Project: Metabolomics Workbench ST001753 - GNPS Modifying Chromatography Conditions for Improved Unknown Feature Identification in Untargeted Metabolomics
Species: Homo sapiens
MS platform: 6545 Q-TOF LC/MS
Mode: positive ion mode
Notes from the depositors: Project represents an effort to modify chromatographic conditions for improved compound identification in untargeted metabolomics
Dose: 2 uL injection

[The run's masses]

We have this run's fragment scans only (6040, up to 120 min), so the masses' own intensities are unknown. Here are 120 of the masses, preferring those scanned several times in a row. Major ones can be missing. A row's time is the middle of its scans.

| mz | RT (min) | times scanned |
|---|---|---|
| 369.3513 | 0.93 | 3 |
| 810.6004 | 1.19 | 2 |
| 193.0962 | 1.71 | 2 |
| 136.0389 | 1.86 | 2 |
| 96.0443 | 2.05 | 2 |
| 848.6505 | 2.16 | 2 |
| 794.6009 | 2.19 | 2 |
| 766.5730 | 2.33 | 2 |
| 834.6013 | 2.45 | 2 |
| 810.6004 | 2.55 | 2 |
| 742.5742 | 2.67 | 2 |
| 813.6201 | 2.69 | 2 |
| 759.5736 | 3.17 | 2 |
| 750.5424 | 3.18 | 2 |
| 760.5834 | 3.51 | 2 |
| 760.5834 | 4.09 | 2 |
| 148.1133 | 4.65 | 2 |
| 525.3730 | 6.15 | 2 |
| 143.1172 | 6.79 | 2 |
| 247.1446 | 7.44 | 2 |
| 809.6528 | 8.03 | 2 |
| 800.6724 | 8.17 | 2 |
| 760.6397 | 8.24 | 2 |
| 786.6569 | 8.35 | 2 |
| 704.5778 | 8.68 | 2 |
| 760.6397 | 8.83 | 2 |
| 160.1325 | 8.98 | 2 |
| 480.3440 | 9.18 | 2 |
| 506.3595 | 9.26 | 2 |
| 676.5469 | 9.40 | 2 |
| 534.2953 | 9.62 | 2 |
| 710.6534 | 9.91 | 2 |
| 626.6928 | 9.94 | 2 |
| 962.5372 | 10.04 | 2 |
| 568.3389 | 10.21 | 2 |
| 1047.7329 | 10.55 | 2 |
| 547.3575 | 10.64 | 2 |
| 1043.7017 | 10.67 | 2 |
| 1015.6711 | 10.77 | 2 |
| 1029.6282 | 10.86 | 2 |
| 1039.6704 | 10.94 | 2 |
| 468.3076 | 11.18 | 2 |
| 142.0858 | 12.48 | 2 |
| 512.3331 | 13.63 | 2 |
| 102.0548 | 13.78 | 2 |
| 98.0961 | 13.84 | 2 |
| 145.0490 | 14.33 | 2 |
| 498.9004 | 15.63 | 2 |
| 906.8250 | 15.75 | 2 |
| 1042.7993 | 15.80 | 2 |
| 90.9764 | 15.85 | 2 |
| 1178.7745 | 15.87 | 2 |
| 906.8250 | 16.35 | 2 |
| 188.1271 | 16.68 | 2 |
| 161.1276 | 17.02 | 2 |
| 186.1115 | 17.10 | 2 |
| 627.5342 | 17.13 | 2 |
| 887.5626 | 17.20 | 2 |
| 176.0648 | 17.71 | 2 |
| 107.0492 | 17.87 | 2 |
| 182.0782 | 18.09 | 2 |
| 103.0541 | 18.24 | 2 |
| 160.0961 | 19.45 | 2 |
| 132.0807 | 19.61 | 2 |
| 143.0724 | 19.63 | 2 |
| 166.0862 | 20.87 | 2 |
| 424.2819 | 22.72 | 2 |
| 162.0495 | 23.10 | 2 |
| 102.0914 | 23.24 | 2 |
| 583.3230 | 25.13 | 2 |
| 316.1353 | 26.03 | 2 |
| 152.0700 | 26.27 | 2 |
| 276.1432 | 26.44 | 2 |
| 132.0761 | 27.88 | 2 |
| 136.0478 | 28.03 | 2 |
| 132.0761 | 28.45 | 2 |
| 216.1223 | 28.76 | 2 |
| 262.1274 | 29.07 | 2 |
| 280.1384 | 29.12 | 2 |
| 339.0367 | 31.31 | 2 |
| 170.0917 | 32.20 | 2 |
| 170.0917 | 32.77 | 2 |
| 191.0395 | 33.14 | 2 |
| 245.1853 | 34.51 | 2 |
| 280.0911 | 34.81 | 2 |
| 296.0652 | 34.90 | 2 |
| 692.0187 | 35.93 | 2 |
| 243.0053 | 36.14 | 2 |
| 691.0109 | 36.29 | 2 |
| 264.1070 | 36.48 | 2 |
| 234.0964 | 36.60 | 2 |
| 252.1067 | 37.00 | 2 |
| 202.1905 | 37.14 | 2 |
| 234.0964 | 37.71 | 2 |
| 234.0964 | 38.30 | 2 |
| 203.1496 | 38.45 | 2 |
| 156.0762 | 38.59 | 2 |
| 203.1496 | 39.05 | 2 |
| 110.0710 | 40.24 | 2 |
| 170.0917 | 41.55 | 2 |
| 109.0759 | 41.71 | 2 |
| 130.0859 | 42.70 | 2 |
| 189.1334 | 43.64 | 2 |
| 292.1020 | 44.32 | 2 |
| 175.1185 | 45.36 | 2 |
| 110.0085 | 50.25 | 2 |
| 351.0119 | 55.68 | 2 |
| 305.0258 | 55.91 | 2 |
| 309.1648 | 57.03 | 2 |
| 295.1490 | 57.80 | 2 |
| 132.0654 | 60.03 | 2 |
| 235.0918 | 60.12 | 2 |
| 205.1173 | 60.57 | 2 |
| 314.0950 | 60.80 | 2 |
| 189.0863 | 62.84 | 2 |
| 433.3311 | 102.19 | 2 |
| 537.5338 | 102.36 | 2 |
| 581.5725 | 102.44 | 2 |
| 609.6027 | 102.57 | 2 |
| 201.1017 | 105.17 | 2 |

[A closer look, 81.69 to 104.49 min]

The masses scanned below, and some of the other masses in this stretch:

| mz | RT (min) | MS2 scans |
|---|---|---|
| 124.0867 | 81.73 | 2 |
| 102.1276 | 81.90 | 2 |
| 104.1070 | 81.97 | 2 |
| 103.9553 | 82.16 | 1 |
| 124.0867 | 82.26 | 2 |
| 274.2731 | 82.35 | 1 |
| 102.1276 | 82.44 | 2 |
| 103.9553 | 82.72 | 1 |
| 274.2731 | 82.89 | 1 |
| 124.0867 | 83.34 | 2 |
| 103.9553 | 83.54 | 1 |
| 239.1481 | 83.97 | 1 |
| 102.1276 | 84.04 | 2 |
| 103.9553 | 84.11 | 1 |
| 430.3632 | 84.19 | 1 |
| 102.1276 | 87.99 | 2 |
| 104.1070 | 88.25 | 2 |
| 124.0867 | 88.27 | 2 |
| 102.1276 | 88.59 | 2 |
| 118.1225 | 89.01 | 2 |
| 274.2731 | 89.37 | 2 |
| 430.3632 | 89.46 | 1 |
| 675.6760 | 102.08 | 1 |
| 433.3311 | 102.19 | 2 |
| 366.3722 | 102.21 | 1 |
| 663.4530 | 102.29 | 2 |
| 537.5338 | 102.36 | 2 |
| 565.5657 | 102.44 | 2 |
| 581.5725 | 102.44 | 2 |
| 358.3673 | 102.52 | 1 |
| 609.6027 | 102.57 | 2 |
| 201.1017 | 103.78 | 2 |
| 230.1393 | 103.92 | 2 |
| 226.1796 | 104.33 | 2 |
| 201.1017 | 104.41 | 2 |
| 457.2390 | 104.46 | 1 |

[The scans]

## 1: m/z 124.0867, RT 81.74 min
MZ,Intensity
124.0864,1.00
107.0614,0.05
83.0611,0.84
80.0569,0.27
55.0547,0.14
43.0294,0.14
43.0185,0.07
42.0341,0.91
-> Ion formula C6H10N3+; adduct and structure open. Estimated probability 1.00.
Peak formulas, by exact mass:
42.0341 C2H4N+ (C4H6N2 lost)
55.0547 C4H7+ (C2H3N3 lost)
83.0611 C4H7N2+ (C2H3N lost)
124.0864 C6H10N3+ (precursor)

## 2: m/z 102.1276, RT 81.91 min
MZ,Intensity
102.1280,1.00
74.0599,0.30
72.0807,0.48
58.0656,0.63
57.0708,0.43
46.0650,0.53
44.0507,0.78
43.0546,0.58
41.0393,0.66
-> Ion formula C6H16N+; adduct and structure open. Estimated probability 0.99.
Peak formulas, by exact mass:
41.0393 C3H5+
43.0546 C3H7+ (C3H9N lost)
46.0650 C2H8N+ (C4H8 lost)
57.0708 C4H9+ (C2H7N lost)
58.0656 C3H8N+ (C3H8 lost)
72.0807 C4H10N+ (C2H6 lost)
102.1280 C6H16N+ (precursor)

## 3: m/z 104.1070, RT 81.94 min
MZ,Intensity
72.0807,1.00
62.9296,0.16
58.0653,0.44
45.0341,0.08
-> Ion formula C5H14NO+; adduct and structure open. Estimated probability 0.99.
Peak formulas, by exact mass:
45.0341 C2H5O+ (C3H9N lost)
58.0653 C3H8N+ (C2H6O lost)
72.0807 C4H10N+ (CH4O lost)

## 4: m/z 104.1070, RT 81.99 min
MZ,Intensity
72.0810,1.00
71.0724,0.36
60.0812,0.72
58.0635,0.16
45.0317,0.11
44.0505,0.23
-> Ion formula C5H14NO+; adduct and structure open. Estimated probability 0.92.
Peak formulas, by exact mass:
60.0812 C3H10N+ (C2H4O lost)
72.0810 C4H10N+ (CH4O lost)

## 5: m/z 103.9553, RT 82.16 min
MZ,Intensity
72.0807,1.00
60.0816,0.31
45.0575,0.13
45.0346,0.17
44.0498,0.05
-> No annotation.

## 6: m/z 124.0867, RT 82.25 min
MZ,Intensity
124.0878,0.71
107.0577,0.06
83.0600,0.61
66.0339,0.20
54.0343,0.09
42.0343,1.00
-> Ion formula C6H10N3+; adduct and structure open. Estimated probability 0.98.
Peak formulas, by exact mass:
42.0343 C2H4N+ (C4H6N2 lost)
54.0343 C3H4N+ (C3H6N2 lost)
66.0339 C4H4N+ (C2H6N2 lost)
83.0600 C4H7N2+ (C2H3N lost)
124.0878 C6H10N3+ (precursor)

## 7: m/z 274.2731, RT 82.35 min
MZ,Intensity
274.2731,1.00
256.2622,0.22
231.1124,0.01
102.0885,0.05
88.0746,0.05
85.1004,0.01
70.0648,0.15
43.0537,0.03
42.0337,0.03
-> Ion formula C16H36NO2+; adduct and structure open. Estimated probability 1.00. Class: Fatty Acyls.
Peak formulas, by exact mass:
43.0537 C3H7+
85.1004 C6H13+ (C10H23NO2 lost)
256.2622 C16H34NO+ (H2O lost)
274.2731 C16H36NO2+ (precursor)

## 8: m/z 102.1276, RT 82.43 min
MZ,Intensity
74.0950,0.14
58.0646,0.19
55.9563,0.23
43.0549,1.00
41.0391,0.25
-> Ion formula C6H16N+; adduct and structure open. Estimated probability 1.00.
Peak formulas, by exact mass:
41.0391 C3H5+
43.0549 C3H7+ (C3H9N lost)
58.0646 C3H8N+ (C3H8 lost)

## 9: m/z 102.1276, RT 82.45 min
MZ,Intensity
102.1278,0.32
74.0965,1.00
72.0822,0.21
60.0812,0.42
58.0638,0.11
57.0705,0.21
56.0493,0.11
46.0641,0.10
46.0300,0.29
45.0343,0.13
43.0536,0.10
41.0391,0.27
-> Likely formula C6H15N ([M+H]+, ion C6H16N+). Estimated probability 0.97. Class: Organonitrogen compounds.
Candidates for C6H15N [M+H]+, with the chance of each:
10% hexylamine, CCCCCCN
90% other
Peak formulas, by exact mass:
41.0391 C3H5+
43.0536 C3H7+ (C3H9N lost)
46.0641 C2H8N+ (C4H8 lost)
57.0705 C4H9+ (C2H7N lost)
60.0812 C3H10N+ (C3H6 lost)
74.0965 C4H12N+ (C2H4 lost)
102.1278 C6H16N+ (precursor)

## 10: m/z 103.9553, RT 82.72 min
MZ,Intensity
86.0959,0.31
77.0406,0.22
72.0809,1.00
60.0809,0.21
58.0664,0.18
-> Unassigned.

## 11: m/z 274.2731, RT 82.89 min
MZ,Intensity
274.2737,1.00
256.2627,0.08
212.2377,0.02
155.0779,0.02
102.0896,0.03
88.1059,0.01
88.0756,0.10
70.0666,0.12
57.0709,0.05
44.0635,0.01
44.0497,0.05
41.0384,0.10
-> Ion formula C16H36NO2+; adduct and structure open. Estimated probability 1.00.
Peak formulas, by exact mass:
41.0384 C3H5+
212.2377 C14H30N+ (C2H6O2 lost)
256.2627 C16H34NO+ (H2O lost)
274.2737 C16H36NO2+ (precursor)

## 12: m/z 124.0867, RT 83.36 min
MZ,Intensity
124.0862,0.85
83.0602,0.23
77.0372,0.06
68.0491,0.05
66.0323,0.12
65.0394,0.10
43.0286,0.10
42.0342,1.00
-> Likely formula C6H9N3 ([M+H]+, ion C6H10N3+). Estimated probability 0.84.
Candidates for C6H9N3 [M+H]+, with the chance of each:
16% 2,4,6-trimethyl-1,3,5-triazine, Cc1nc(C)nc(C)n1
84% other
Peak formulas, by exact mass:
42.0342 C2H4N+ (C4H6N2 lost)
65.0394 C5H5+ (CH5N3 lost)
68.0491 C4H6N+ (C2H4N2 lost)
83.0602 C4H7N2+ (C2H3N lost)
124.0862 C6H10N3+ (precursor)

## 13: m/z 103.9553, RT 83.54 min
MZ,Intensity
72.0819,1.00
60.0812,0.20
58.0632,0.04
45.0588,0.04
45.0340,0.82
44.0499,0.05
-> Not annotated.

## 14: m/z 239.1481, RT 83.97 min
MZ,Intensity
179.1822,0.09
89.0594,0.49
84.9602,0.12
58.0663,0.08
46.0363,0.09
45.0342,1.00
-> Likely pentaethylene glycol, OCCOCCOCCOCCOCCO or a close isomer (C10H22O6, [M+H]+). Estimated probability 0.82. Class: Organooxygen compounds.
Candidates for C10H22O6 [M+H]+, with the chance of each:
31% pentaethylene glycol, OCCOCCOCCOCCOCCO
69% other
Peak formulas, by exact mass:
45.0342 C2H5O+ (C8H18O5 lost)
89.0594 C4H9O2+ (C6H14O4 lost)

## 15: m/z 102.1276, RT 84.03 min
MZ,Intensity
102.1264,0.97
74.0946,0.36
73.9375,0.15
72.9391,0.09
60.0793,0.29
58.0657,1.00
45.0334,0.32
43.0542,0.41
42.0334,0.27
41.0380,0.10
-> Likely formula C6H15N ([M+H]+, ion C6H16N+). Estimated probability 0.88. Class: Organonitrogen compounds.
Candidates for C6H15N [M+H]+, with the chance of each:
15% hexylamine, CCCCCCN
4% Dipropylamine, CCCNCCC
81% other
Peak formulas, by exact mass:
41.0380 C3H5+
43.0542 C3H7+ (C3H9N lost)
58.0657 C3H8N+ (C3H8 lost)
102.1264 C6H16N+ (precursor)

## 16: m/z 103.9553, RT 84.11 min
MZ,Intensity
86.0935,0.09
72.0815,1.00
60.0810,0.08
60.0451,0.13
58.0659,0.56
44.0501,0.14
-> No annotation.

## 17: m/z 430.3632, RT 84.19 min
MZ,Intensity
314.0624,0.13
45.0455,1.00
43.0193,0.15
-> Candidate ion formulas, none certain: C23H48N3O4+, score 0.24.

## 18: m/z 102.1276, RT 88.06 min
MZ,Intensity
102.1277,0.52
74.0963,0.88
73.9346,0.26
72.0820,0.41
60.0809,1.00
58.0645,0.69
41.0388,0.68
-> Ion formula C6H16N+; adduct and structure open. Estimated probability 1.00. Class: Organonitrogen compounds.
Peak formulas, by exact mass:
41.0388 C3H5+
58.0645 C3H8N+ (C3H8 lost)
60.0809 C3H10N+ (C3H6 lost)
74.0963 C4H12N+ (C2H4 lost)
102.1277 C6H16N+ (precursor)

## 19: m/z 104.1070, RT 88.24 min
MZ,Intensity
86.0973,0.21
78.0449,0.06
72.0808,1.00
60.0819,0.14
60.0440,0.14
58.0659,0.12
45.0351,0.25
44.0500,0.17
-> Ion formula C5H14NO+; adduct and structure open. Estimated probability 0.92. Class: Organonitrogen compounds.
Peak formulas, by exact mass:
44.0500 C2H6N+ (C3H8O lost)
58.0659 C3H8N+ (C2H6O lost)
60.0440 C2H6NO+ (C3H8 lost)
72.0808 C4H10N+ (CH4O lost)
86.0973 C5H12N+ (H2O lost)

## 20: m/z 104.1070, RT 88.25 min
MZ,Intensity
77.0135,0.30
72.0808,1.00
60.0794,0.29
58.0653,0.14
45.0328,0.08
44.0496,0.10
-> Ion formula C5H14NO+; adduct and structure open. Estimated probability 1.00.
Peak formulas, by exact mass:
44.0496 C2H6N+ (C3H8O lost)
45.0328 C2H5O+ (C3H9N lost)
58.0653 C3H8N+ (C2H6O lost)
72.0808 C4H10N+ (CH4O lost)

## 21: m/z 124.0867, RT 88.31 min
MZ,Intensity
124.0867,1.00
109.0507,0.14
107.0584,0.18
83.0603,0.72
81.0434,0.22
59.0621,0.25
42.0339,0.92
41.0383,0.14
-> Ion formula C6H10N3+; adduct and structure open. Estimated probability 1.00.
Peak formulas, by exact mass:
41.0383 C3H5+ (C3H5N3 lost)
42.0339 C2H4N+ (C4H6N2 lost)
83.0603 C4H7N2+ (C2H3N lost)
124.0867 C6H10N3+ (precursor)

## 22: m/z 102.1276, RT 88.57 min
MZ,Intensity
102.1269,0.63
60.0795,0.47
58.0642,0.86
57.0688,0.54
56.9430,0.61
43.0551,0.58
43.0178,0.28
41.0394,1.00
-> Ion formula C6H16N+; adduct and structure open. Estimated probability 1.00. Class: Organonitrogen compounds.
Peak formulas, by exact mass:
41.0394 C3H5+
43.0551 C3H7+ (C3H9N lost)
57.0688 C4H9+ (C2H7N lost)
58.0642 C3H8N+ (C3H8 lost)
102.1269 C6H16N+ (precursor)

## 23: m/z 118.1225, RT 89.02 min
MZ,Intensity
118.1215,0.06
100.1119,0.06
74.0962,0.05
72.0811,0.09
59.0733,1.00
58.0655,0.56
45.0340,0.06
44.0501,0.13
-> Likely N,N-Diethylethanolamine, CCN(CC)CCO (C6H15NO, [M+H]+). Estimated probability 0.80. Class: Organonitrogen compounds.
Candidates for C6H15NO [M+H]+, with the chance of each:
80% N,N-Diethylethanolamine, CCN(CC)CCO
20% other
Peak formulas, by exact mass:
44.0501 C2H6N+ (C4H10O lost)
45.0340 C2H5O+ (C4H11N lost)
58.0655 C3H8N+ (C3H8O lost)
72.0811 C4H10N+ (C2H6O lost)
74.0962 C4H12N+ (C2H4O lost)
100.1119 C6H14N+ (H2O lost)
118.1215 C6H16NO+ (precursor)

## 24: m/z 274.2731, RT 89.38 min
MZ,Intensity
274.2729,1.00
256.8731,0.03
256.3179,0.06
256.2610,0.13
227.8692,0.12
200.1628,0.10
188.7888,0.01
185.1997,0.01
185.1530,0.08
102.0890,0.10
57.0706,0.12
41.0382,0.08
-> Ion formula C16H36NO2+; adduct and structure open.

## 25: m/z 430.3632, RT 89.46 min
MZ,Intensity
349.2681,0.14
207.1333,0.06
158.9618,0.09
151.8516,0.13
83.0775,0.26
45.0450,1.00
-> Candidate ion formulas, none certain: C23H48N3O4+, score 0.12.

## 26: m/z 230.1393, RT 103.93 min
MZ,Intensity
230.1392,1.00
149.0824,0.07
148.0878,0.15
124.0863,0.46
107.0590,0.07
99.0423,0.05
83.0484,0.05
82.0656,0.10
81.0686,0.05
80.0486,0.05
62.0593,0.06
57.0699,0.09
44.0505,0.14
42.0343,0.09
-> Tentative composition C12H16N5+. Estimated probability 0.67.
Peak formulas, by exact mass:
42.0343 C2H4N+ (C10H12N4 lost)
57.0699 C4H9+ (C8H7N5 lost)
80.0486 C5H6N+ (C7H10N4 lost)
82.0656 C5H8N+ (C7H8N4 lost)
124.0863 C6H10N3+ (C6H6N2 lost)
149.0824 C7H9N4+ (C5H7N lost)
230.1392 C12H16N5+ (precursor)

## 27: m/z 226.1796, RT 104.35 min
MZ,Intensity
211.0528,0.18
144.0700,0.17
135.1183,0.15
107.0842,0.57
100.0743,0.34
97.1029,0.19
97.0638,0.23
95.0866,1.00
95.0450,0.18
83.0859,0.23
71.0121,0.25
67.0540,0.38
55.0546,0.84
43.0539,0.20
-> Ion formula C13H24NO2+; adduct and structure open. This scan alone may not settle the call.

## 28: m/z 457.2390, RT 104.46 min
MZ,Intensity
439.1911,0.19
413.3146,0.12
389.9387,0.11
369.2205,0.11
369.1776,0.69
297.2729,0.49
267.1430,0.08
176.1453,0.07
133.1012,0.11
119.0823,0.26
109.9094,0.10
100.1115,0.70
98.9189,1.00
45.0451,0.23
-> Low-mass fragments fit 133.1012 C10H13+, 100.1115 C6H14N+.

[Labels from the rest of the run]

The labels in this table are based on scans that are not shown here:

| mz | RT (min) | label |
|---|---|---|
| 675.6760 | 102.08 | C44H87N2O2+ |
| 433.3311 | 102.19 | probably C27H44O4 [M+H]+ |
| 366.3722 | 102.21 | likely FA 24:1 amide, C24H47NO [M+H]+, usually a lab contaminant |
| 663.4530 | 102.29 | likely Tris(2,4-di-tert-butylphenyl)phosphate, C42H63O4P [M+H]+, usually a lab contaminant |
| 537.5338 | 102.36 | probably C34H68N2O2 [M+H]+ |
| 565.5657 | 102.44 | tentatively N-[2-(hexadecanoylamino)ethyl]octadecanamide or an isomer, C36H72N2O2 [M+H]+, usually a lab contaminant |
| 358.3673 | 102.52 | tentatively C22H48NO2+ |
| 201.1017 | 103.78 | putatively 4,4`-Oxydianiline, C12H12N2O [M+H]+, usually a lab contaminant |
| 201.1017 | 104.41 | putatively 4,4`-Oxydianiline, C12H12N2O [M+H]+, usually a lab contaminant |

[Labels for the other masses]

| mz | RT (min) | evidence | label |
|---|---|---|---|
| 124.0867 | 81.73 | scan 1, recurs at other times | C6H10N3+ (perhaps background, or a peak's tail) |
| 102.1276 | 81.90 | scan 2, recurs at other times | C6H16N+ (perhaps background, or a peak's tail) |
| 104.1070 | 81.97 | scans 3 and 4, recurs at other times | C5H14NO+ (perhaps background, or a peak's tail) |
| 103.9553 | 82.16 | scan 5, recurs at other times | not assigned (perhaps background, or a peak's tail) |
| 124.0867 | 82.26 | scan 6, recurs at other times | C6H10N3+ (perhaps background, or a peak's tail) |
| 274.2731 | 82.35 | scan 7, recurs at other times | C16H36NO2+ (perhaps background, or a peak's tail) |
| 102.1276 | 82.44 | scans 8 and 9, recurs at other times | probably C6H15N [M+H]+ (perhaps background, or a peak's tail) |
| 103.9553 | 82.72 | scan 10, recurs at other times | not assigned (perhaps background, or a peak's tail) |
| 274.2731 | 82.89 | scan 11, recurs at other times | C16H36NO2+ (perhaps background, or a peak's tail) |
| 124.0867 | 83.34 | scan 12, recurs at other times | probably C6H9N3 [M+H]+ (perhaps background, or a peak's tail) |
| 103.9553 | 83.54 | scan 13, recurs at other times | not assigned (perhaps background, or a peak's tail) |
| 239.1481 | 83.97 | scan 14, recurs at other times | likely pentaethylene glycol or an isomer, C10H22O6 [M+H]+, usually a lab contaminant (perhaps background, or a peak's tail) |
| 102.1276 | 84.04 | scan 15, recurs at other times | probably C6H15N [M+H]+ (perhaps background, or a peak's tail) |
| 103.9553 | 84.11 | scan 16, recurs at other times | not assigned (perhaps background, or a peak's tail) |
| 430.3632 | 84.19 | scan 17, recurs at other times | not assigned (perhaps background, or a peak's tail) |
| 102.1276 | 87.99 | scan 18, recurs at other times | C6H16N+ (perhaps background, or a peak's tail) |
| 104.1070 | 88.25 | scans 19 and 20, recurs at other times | C5H14NO+ (perhaps background, or a peak's tail) |
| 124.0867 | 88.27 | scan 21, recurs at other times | C6H10N3+ (perhaps background, or a peak's tail) |
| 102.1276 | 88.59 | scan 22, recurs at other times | C6H16N+ (perhaps background, or a peak's tail) |
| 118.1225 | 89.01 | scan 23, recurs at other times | likely N,N-Diethylethanolamine, C6H15NO [M+H]+, usually a lab contaminant (perhaps background, or a peak's tail) |
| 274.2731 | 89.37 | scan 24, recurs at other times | probably C16H36NO2+ (perhaps background, or a peak's tail) |
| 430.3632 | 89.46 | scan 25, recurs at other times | not assigned (perhaps background, or a peak's tail) |
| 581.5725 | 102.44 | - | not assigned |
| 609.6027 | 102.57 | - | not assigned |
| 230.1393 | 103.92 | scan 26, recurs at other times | tentatively C12H16N5+ (perhaps background, or a peak's tail) |
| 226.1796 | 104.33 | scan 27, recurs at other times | probably C13H24NO2+ (perhaps background, or a peak's tail) |
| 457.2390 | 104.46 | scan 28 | not assigned |